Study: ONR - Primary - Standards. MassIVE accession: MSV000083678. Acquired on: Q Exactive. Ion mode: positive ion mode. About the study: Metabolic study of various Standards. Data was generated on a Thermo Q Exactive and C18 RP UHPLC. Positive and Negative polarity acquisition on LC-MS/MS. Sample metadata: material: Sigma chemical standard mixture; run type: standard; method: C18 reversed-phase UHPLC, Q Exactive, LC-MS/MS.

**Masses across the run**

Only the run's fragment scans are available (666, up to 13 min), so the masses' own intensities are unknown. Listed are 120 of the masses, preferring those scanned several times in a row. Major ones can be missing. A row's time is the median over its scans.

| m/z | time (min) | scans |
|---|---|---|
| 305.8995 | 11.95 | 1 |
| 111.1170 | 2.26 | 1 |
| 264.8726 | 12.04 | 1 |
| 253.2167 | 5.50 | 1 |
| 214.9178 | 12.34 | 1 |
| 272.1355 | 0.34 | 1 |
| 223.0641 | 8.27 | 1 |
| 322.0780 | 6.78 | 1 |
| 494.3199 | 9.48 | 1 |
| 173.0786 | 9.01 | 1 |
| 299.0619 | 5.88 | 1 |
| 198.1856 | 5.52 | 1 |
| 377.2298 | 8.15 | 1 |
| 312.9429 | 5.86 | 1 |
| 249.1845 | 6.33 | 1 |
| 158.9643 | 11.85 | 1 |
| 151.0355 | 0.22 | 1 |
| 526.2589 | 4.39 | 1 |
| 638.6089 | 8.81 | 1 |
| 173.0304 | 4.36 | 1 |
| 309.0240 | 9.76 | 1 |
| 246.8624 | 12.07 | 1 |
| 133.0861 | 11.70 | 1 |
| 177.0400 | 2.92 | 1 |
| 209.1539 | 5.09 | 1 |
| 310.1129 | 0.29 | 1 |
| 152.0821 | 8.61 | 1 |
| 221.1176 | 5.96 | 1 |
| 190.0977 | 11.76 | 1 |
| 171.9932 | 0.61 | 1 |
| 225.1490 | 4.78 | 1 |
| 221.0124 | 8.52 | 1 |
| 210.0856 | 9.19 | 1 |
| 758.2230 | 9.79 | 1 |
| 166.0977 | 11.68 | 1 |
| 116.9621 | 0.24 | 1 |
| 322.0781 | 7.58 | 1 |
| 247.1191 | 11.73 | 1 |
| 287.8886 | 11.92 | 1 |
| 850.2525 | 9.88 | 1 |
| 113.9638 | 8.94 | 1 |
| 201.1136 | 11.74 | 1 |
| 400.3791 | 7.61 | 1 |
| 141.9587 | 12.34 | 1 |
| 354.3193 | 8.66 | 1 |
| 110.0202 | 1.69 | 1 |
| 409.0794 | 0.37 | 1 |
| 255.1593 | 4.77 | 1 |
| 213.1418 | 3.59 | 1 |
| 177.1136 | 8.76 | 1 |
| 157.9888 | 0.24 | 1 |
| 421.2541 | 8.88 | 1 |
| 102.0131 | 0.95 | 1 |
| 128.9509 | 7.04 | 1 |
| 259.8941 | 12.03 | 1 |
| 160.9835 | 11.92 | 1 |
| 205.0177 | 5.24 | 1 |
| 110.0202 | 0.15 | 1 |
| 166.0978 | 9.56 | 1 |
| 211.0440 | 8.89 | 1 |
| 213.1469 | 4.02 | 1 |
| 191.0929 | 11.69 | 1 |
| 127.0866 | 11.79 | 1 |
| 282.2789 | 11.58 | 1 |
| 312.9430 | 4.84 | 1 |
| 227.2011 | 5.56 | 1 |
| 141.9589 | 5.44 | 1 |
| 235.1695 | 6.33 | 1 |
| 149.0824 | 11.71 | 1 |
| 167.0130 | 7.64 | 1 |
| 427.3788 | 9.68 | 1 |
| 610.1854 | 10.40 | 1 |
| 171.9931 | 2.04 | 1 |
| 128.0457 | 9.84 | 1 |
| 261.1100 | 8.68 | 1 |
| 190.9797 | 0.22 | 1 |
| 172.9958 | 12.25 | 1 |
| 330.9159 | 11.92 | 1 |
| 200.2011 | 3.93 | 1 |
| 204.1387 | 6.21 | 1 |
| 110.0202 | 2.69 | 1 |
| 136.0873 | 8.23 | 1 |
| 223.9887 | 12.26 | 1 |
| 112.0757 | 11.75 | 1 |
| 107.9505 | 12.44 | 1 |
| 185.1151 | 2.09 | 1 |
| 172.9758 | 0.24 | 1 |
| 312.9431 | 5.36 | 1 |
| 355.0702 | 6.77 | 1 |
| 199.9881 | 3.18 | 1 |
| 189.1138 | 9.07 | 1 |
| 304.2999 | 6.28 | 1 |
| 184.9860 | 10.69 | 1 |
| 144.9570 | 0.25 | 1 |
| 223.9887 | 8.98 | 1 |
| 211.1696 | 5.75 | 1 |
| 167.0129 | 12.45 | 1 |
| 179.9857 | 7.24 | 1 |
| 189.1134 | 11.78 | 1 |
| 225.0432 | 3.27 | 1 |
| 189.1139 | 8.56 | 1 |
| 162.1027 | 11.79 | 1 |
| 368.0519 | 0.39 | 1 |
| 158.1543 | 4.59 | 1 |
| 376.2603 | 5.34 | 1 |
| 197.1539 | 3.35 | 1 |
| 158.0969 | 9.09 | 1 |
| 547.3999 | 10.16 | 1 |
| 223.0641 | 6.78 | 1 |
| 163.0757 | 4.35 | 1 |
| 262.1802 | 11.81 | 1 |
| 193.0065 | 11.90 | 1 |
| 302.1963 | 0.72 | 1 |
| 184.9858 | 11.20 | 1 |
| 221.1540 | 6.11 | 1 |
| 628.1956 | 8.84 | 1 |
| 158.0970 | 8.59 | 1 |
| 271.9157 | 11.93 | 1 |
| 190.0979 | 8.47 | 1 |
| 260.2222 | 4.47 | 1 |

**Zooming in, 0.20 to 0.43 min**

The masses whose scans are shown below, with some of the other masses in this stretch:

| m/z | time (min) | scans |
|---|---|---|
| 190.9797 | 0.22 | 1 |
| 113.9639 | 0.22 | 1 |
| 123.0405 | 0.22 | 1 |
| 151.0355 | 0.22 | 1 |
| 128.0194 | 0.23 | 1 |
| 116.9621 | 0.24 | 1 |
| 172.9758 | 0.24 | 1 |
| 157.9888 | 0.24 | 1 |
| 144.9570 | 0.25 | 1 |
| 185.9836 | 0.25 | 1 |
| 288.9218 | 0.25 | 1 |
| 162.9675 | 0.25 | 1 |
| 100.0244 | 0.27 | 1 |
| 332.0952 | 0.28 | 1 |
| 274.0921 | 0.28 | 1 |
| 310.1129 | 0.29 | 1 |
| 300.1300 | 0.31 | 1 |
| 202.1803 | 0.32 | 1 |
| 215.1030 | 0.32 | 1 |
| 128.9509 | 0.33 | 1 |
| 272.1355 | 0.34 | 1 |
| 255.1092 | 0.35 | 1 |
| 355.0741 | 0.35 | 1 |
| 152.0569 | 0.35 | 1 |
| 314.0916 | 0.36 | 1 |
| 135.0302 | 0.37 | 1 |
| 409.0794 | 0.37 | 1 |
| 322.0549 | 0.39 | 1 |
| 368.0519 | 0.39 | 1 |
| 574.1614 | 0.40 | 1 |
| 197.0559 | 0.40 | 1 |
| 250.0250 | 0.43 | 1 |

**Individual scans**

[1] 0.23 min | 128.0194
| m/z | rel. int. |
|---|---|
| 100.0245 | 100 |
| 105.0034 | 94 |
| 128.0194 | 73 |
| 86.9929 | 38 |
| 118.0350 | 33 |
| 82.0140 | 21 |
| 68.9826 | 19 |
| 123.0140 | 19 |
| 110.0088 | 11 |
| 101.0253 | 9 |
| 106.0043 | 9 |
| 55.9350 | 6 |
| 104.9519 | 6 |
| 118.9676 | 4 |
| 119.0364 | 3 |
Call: Probably not a sample metabolite as such: magnesium adduct ion, MgC3H6NO3+. (p = 0.73)

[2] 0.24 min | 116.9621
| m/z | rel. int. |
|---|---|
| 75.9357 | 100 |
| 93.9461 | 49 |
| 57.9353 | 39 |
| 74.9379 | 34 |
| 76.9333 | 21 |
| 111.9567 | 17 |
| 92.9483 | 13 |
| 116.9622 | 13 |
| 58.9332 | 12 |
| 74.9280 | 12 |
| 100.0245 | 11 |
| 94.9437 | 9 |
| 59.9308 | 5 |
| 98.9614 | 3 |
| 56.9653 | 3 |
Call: Likely inorganic or metal-containing ion. (p = 0.80)

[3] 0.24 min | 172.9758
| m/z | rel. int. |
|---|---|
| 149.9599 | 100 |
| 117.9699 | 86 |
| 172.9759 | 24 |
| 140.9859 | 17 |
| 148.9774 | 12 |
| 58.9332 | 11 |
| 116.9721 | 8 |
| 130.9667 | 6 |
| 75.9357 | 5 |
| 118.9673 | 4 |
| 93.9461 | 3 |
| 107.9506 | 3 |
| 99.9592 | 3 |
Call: Likely inorganic or metal-containing ion. (p = 0.80)

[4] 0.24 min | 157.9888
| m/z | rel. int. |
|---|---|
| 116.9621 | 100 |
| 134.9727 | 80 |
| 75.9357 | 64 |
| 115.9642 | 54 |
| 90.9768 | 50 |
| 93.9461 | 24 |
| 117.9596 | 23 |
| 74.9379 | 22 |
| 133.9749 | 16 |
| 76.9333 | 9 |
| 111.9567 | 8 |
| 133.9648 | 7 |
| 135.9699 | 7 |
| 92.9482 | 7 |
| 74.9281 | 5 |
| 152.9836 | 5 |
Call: Likely inorganic or metal-containing ion. (p = 0.80)

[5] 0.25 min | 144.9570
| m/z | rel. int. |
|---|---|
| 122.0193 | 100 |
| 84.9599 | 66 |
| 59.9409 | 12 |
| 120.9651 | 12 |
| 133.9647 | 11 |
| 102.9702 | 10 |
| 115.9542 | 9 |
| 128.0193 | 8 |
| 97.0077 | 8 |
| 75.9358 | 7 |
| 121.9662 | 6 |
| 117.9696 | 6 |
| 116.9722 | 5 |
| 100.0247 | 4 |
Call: Likely inorganic or metal-containing ion. (p = 0.80)

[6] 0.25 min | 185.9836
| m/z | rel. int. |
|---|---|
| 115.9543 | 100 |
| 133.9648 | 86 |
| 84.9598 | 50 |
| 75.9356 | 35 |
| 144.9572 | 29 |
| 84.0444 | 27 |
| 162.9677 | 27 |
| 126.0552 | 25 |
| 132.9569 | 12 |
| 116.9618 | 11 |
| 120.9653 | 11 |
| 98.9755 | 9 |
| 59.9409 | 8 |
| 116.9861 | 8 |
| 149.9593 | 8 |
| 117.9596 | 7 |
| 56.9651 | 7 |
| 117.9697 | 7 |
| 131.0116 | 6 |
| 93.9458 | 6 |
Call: Likely inorganic or metal-containing ion. (p = 0.80)

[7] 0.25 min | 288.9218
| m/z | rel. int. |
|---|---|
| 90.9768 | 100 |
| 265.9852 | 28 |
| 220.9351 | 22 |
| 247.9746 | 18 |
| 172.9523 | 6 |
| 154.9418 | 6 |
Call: Likely inorganic or metal-containing ion. A better scan would help confirm this. (p = 0.78)

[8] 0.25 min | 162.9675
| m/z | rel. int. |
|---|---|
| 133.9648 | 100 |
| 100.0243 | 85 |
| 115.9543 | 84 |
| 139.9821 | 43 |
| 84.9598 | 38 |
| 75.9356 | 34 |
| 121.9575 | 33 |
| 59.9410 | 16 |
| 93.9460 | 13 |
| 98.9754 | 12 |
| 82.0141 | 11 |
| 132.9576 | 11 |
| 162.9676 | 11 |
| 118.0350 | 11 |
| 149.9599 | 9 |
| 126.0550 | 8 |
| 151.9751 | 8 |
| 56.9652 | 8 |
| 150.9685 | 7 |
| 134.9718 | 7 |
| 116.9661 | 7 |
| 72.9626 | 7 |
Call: Likely inorganic or metal-containing ion. (p = 0.80)

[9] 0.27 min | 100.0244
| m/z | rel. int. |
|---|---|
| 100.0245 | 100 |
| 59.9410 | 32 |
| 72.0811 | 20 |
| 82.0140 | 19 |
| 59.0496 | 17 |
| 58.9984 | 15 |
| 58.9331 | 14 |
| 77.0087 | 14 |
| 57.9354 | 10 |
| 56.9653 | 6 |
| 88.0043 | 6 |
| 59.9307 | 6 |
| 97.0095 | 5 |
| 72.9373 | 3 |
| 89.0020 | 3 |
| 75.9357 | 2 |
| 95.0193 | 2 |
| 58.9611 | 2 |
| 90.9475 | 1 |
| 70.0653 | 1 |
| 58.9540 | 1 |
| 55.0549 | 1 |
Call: Probably not a sample metabolite as such: magnesium adduct ion, MgC2H6NO2+. A better scan would help confirm this. (p = 0.86)

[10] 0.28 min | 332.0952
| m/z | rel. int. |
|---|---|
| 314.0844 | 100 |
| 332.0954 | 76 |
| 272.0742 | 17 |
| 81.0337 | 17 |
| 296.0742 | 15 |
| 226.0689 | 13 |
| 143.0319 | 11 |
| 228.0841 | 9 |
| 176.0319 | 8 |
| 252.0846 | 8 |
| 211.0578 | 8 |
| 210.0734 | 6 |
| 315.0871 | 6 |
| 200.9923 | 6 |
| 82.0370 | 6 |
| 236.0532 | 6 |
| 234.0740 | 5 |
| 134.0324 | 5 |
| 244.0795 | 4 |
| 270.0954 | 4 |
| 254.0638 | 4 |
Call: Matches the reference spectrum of N-acetylneuraminate. Formula C11H19NO9, ion [M+Na]+, structure CC(O)=NC1C(O)CC(O)(C(=O)O)OC1C(O)C(O)CO.
Peaks: m/z 332.0954 C11H19NNaO9+ (precursor); m/z 314.0844 C11H17NNaO8+ (loss of H2O); m/z 272.0742 C9H15NNaO7+ (loss of C2H4O2); m/z 270.0954 C10H17NNaO6+ (loss of CH2O3); m/z 254.0638 C9H13NNaO6+ (loss of C2H6O3); m/z 252.0846 C10H15NNaO5+ (loss of CH4O4); m/z 244.0795 C8H15NNaO6+ (loss of C3H4O3); m/z 228.0841 C8H15NNaO5+ (loss of C3H4O4); m/z 226.0689 C8H13NNaO5+ (loss of C3H6O4); m/z 211.0578 C8H12NaO5+ (loss of C3H7NO4); m/z 210.0734 C8H13NNaO4+ (loss of C3H6O5); m/z 143.0319 C4H8NaO4+ (loss of C7H11NO5)

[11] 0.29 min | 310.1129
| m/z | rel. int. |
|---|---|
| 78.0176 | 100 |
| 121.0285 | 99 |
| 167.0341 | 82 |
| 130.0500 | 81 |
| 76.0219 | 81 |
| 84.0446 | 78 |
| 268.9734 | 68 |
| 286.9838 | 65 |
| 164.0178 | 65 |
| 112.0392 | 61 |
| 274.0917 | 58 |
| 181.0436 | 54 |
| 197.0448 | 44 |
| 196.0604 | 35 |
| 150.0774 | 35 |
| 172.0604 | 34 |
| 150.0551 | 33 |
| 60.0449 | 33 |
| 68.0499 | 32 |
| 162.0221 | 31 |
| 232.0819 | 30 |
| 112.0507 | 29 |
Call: Elutes with scan 10, and the two masses fit one molecule, C11H19NO9, as [M+Na]+ there and [M+H]+ here. The ion is then C11H20NO9+.
Peaks: m/z 274.0917 C11H16NO7+ (loss of 2 H2O); m/z 232.0819 C9H14NO6+ (loss of C2H6O3); m/z 197.0448 C9H9O5+; m/z 196.0604 C9H10NO4+; m/z 172.0604 C7H10NO4+ (loss of C4H10O5); m/z 167.0341 C8H7O4+; m/z 150.0551 C8H8NO2+; m/z 130.0500 C5H8NO3+ (loss of C6H12O6); m/z 121.0285 C7H5O2+; m/z 112.0392 C5H6NO2+ (loss of C6H14O7); m/z 84.0446 C4H6NO+; m/z 68.0499 C4H6N+; m/z 60.0449 C2H6NO+

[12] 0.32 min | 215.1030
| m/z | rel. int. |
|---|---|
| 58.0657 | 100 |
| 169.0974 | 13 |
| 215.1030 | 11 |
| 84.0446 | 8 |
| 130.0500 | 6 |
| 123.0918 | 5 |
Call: Ion C9H15N2O4+, likely [M+H]+ of C9H14N2O4; structure open. (p = 0.73). Class: Carboxylic acids and derivatives.
Peaks: m/z 215.1030 C9H15N2O4+ (precursor); m/z 169.0974 C8H13N2O2+ (loss of CH2O2); m/z 130.0500 C5H8NO3+ (loss of C4H7NO); m/z 123.0918 C7H11N2+ (loss of C2H4O4); m/z 84.0446 C4H6NO+ (loss of C5H9NO3); m/z 58.0657 C3H8N+ (loss of C6H7NO4)

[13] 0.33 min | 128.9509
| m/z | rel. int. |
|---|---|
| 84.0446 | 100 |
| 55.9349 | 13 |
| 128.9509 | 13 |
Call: Best ion formula, uncertain: C2H3Cl2O2+. A better scan would help confirm this. Some main peaks are unassigned, so the spectrum may be mixed.

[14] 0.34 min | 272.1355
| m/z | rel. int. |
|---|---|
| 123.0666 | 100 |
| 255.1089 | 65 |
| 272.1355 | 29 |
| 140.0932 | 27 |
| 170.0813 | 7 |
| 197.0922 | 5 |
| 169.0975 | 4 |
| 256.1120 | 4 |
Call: Ion C10H18N5O4+, likely [M+H]+ of C10H17N5O4; structure open. (p = 0.99).
Peaks: m/z 272.1355 C10H18N5O4+ (precursor); m/z 255.1089 C10H15N4O4+ (loss of NH3); m/z 197.0922 C9H13N2O3+ (loss of CH5N3O); m/z 170.0813 C8H12NO3+ (loss of C2H6N4O); m/z 169.0975 C8H13N2O2+ (loss of C2H5N3O2); m/z 140.0932 C5H10N5+ (loss of C5H8O4); m/z 123.0666 C5H7N4+ (loss of C5H11NO4)

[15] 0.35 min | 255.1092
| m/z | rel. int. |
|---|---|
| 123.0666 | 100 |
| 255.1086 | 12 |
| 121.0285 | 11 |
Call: Appears at about the same time as scan 14, and together they fit one molecule, C10H17N5O4, as [M+H]+ there and [M+H-NH3]+ here. That would make the ion C10H15N4O4+.
Peaks: m/z 255.1086 C10H15N4O4+ (precursor); m/z 123.0666 C5H7N4+ (loss of C5H8O4); m/z 121.0285 C7H5O2+ (loss of C3H10N4O2)

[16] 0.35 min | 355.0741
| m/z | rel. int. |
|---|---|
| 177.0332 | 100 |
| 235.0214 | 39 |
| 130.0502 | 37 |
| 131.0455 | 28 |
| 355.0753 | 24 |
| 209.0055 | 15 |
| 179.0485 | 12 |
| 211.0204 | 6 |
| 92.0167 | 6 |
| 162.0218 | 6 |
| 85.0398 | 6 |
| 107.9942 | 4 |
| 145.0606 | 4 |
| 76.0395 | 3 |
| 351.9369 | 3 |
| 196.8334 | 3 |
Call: Likely Cys-Gly disulfide, NC(CSSCC(N)C(=O)NCC(=O)O)C(=O)NCC(=O)O or a close isomer (C10H18N4O6S2, [M+H]+). (p = 0.73). Class: Carboxylic acids and derivatives.
Peaks: m/z 355.0753 C10H19N4O6S2+ (precursor); m/z 235.0214 C7H11N2O3S2+ (loss of C3H8N2O3); m/z 211.0204 C5H11N2O3S2+ (loss of C5H8N2O3); m/z 209.0055 C5H9N2O3S2+ (loss of C5H10N2O3); m/z 179.0485 C5H11N2O3S+ (loss of C5H8N2O3S); m/z 177.0332 C5H9N2O3S+ (loss of C5H10N2O3S); m/z 162.0218 C5H8NO3S+ (loss of C5H11N3O3S); m/z 131.0455 C4H7N2O3+; m/z 130.0502 C5H8NO3+; m/z 107.9942 C2H6NS2+; m/z 92.0167 C2H6NOS+; m/z 85.0398 C3H5N2O+

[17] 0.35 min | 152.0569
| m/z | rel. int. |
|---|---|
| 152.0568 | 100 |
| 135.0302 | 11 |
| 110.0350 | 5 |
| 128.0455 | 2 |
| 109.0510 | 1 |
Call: Ion formula C5H6N5O+; adduct and structure open. (p = 1.00). Class: Imidazopyrimidines.
Peaks: m/z 152.0568 C5H6N5O+ (precursor); m/z 135.0302 C5H3N4O+ (loss of NH3); m/z 110.0350 C4H4N3O+ (loss of CH2N2); m/z 109.0510 C4H5N4+ (loss of HNCO)

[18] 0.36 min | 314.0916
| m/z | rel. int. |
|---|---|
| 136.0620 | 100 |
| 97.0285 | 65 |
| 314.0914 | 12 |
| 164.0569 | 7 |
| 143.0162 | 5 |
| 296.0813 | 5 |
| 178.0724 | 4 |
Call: 5'-Deoxy-5'-(methylsulfinyl)adenosine, C11H15N5O4S, [M+H]+, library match (level 2). SMILES CS(=O)CC1OC(n2cnc3c(N)ncnc32)C(O)C1O.
Peaks: m/z 314.0914 C11H16N5O4S+ (precursor); m/z 178.0724 C7H8N5O+ (loss of C4H8O3S); m/z 164.0569 C6H6N5O+ (loss of C5H10O3S); m/z 143.0162 C6H7O2S+ (loss of C5H9N5O2); m/z 136.0620 C5H6N5+ protonated adenine; m/z 97.0285 C5H5O2+

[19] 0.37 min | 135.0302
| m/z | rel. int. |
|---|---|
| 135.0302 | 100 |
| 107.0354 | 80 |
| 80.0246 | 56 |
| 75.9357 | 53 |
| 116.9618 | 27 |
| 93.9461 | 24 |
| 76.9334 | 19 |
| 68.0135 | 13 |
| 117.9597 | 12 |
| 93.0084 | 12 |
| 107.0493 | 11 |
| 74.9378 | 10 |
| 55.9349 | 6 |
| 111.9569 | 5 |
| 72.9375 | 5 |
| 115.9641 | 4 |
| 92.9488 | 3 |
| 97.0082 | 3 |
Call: Ion C5H3N4O+, likely [M+H]+ of C5H2N4O; structure open. (p = 0.81).
Possible structures for C5H2N4O [M+H]+ (probability): 6-oxopurine, O=C1N=CN=C2N=CN=C12: 0.15; Pyrazolopyrimidinone, O=C1N=Nc2cncnc21: 0.12; c1nc2nc3[nH]c(nc13)O2: 0.06; not listed: 0.67
Peaks: m/z 135.0302 C5H3N4O+ (precursor); m/z 107.0354 C4H3N4+ (loss of CO); m/z 93.0084 C4HN2O+ (loss of CH2N2); m/z 80.0246 C3H2N3+ (loss of C2HNO); m/z 68.0135 C3H2NO+ (loss of C2HN3)

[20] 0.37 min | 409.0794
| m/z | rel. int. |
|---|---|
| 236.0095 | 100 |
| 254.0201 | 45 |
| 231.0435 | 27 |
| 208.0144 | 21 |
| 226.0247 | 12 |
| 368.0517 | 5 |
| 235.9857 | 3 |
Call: Ranked ion formulas (unconfirmed): C17H18N2O8P+, score 0.27; C14H18N4NaO7S+, score 0.15.

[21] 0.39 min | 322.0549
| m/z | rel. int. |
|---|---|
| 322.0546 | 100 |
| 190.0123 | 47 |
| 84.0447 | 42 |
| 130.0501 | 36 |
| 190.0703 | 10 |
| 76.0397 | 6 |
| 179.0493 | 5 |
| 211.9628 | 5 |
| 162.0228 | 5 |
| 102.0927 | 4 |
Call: Mass differences fit C5H8O4 to 190.0123. Ranked ion formulas (unconfirmed): C15H13FNO4S+, score 0.36.

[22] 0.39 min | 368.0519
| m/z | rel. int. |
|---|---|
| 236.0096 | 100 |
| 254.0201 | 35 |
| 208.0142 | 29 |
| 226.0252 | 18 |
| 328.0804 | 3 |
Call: Mass differences fit C5H8O4 to 236.0096. Ranked ion formulas (unconfirmed): C10H20KNO9P+, score 0.52; C15H15NO8P+, score 0.15. Top candidate: [M+K]+ of C10H20NO9P. Under C10H20KNO9P+: assigned ions: 236.0096 C5H12KNO5P+, 226.0252 C4H14KNO5P+, 208.0142 C4H12KNO4P+.

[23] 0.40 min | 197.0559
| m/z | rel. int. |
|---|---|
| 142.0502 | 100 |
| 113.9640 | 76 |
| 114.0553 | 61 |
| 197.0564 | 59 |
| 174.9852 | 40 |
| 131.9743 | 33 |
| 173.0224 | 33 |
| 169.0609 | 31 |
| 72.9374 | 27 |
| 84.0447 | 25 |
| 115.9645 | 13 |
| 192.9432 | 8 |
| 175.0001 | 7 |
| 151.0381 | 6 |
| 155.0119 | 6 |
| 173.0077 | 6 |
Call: Mass differences fit CO to 169.0609.

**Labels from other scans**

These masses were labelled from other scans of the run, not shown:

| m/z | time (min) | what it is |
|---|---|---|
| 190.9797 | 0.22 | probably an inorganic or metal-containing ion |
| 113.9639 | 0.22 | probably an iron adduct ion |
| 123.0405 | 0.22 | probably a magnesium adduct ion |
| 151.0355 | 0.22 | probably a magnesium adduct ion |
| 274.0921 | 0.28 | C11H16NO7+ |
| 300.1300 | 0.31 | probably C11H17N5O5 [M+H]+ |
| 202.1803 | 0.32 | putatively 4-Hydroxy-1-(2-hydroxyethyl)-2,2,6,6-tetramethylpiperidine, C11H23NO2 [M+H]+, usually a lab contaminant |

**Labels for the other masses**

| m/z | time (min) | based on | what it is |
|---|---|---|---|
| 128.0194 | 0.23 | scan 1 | probably a magnesium adduct ion |
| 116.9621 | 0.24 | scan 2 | probably an inorganic or metal-containing ion |
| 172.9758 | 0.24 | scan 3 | probably an inorganic or metal-containing ion |
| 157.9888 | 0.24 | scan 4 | probably an inorganic or metal-containing ion |
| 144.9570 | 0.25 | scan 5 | probably an inorganic or metal-containing ion |
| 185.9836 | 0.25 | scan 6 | probably an inorganic or metal-containing ion |
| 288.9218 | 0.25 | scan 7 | probably an inorganic or metal-containing ion |
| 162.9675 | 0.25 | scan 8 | probably an inorganic or metal-containing ion |
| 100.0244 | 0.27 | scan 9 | probably a magnesium adduct ion |
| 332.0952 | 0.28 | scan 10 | putatively N-acetylneuraminate, C11H19NO9 [M+Na]+ |
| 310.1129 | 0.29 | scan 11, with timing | probably [M+H]+ of the molecule that gives 332.0952 (putatively N-acetylneuraminate) |
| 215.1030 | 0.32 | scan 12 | probably C9H14N2O4 [M+H]+ |
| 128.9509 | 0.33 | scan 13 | tentatively C2H3Cl2O2+ (the spectrum may be mixed) |
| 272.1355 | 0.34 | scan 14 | probably C10H17N5O4 [M+H]+ |
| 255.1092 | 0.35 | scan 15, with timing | probably [M+H-NH3]+ of the molecule that gives 272.1355 (C10H17N5O4) |
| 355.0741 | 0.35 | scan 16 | likely Cys-Gly disulfide or an isomer, C10H18N4O6S2 [M+H]+ |
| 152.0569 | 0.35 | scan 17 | C5H6N5O+ |
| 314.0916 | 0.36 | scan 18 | putatively 5'-Deoxy-5'-(methylsulfinyl)adenosine, C11H15N5O4S [M+H]+ |
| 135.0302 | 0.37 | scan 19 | probably C5H2N4O [M+H]+ |
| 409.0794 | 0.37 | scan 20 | unknown |
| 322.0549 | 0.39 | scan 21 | unknown |
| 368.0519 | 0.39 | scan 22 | unknown |
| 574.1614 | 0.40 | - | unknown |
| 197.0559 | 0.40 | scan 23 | unknown |
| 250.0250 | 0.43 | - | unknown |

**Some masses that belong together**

- At 0.28 min, 2 masses probably come from one molecule, putatively N-acetylneuraminate (C11H19NO9): 332.0952 [M+Na]+ and 310.1129 [M+H]+.
- At 0.34 min, 2 masses probably come from one molecule, C10H17N5O4: 272.1355 [M+H]+ and 255.1092 [M+H-NH3]+.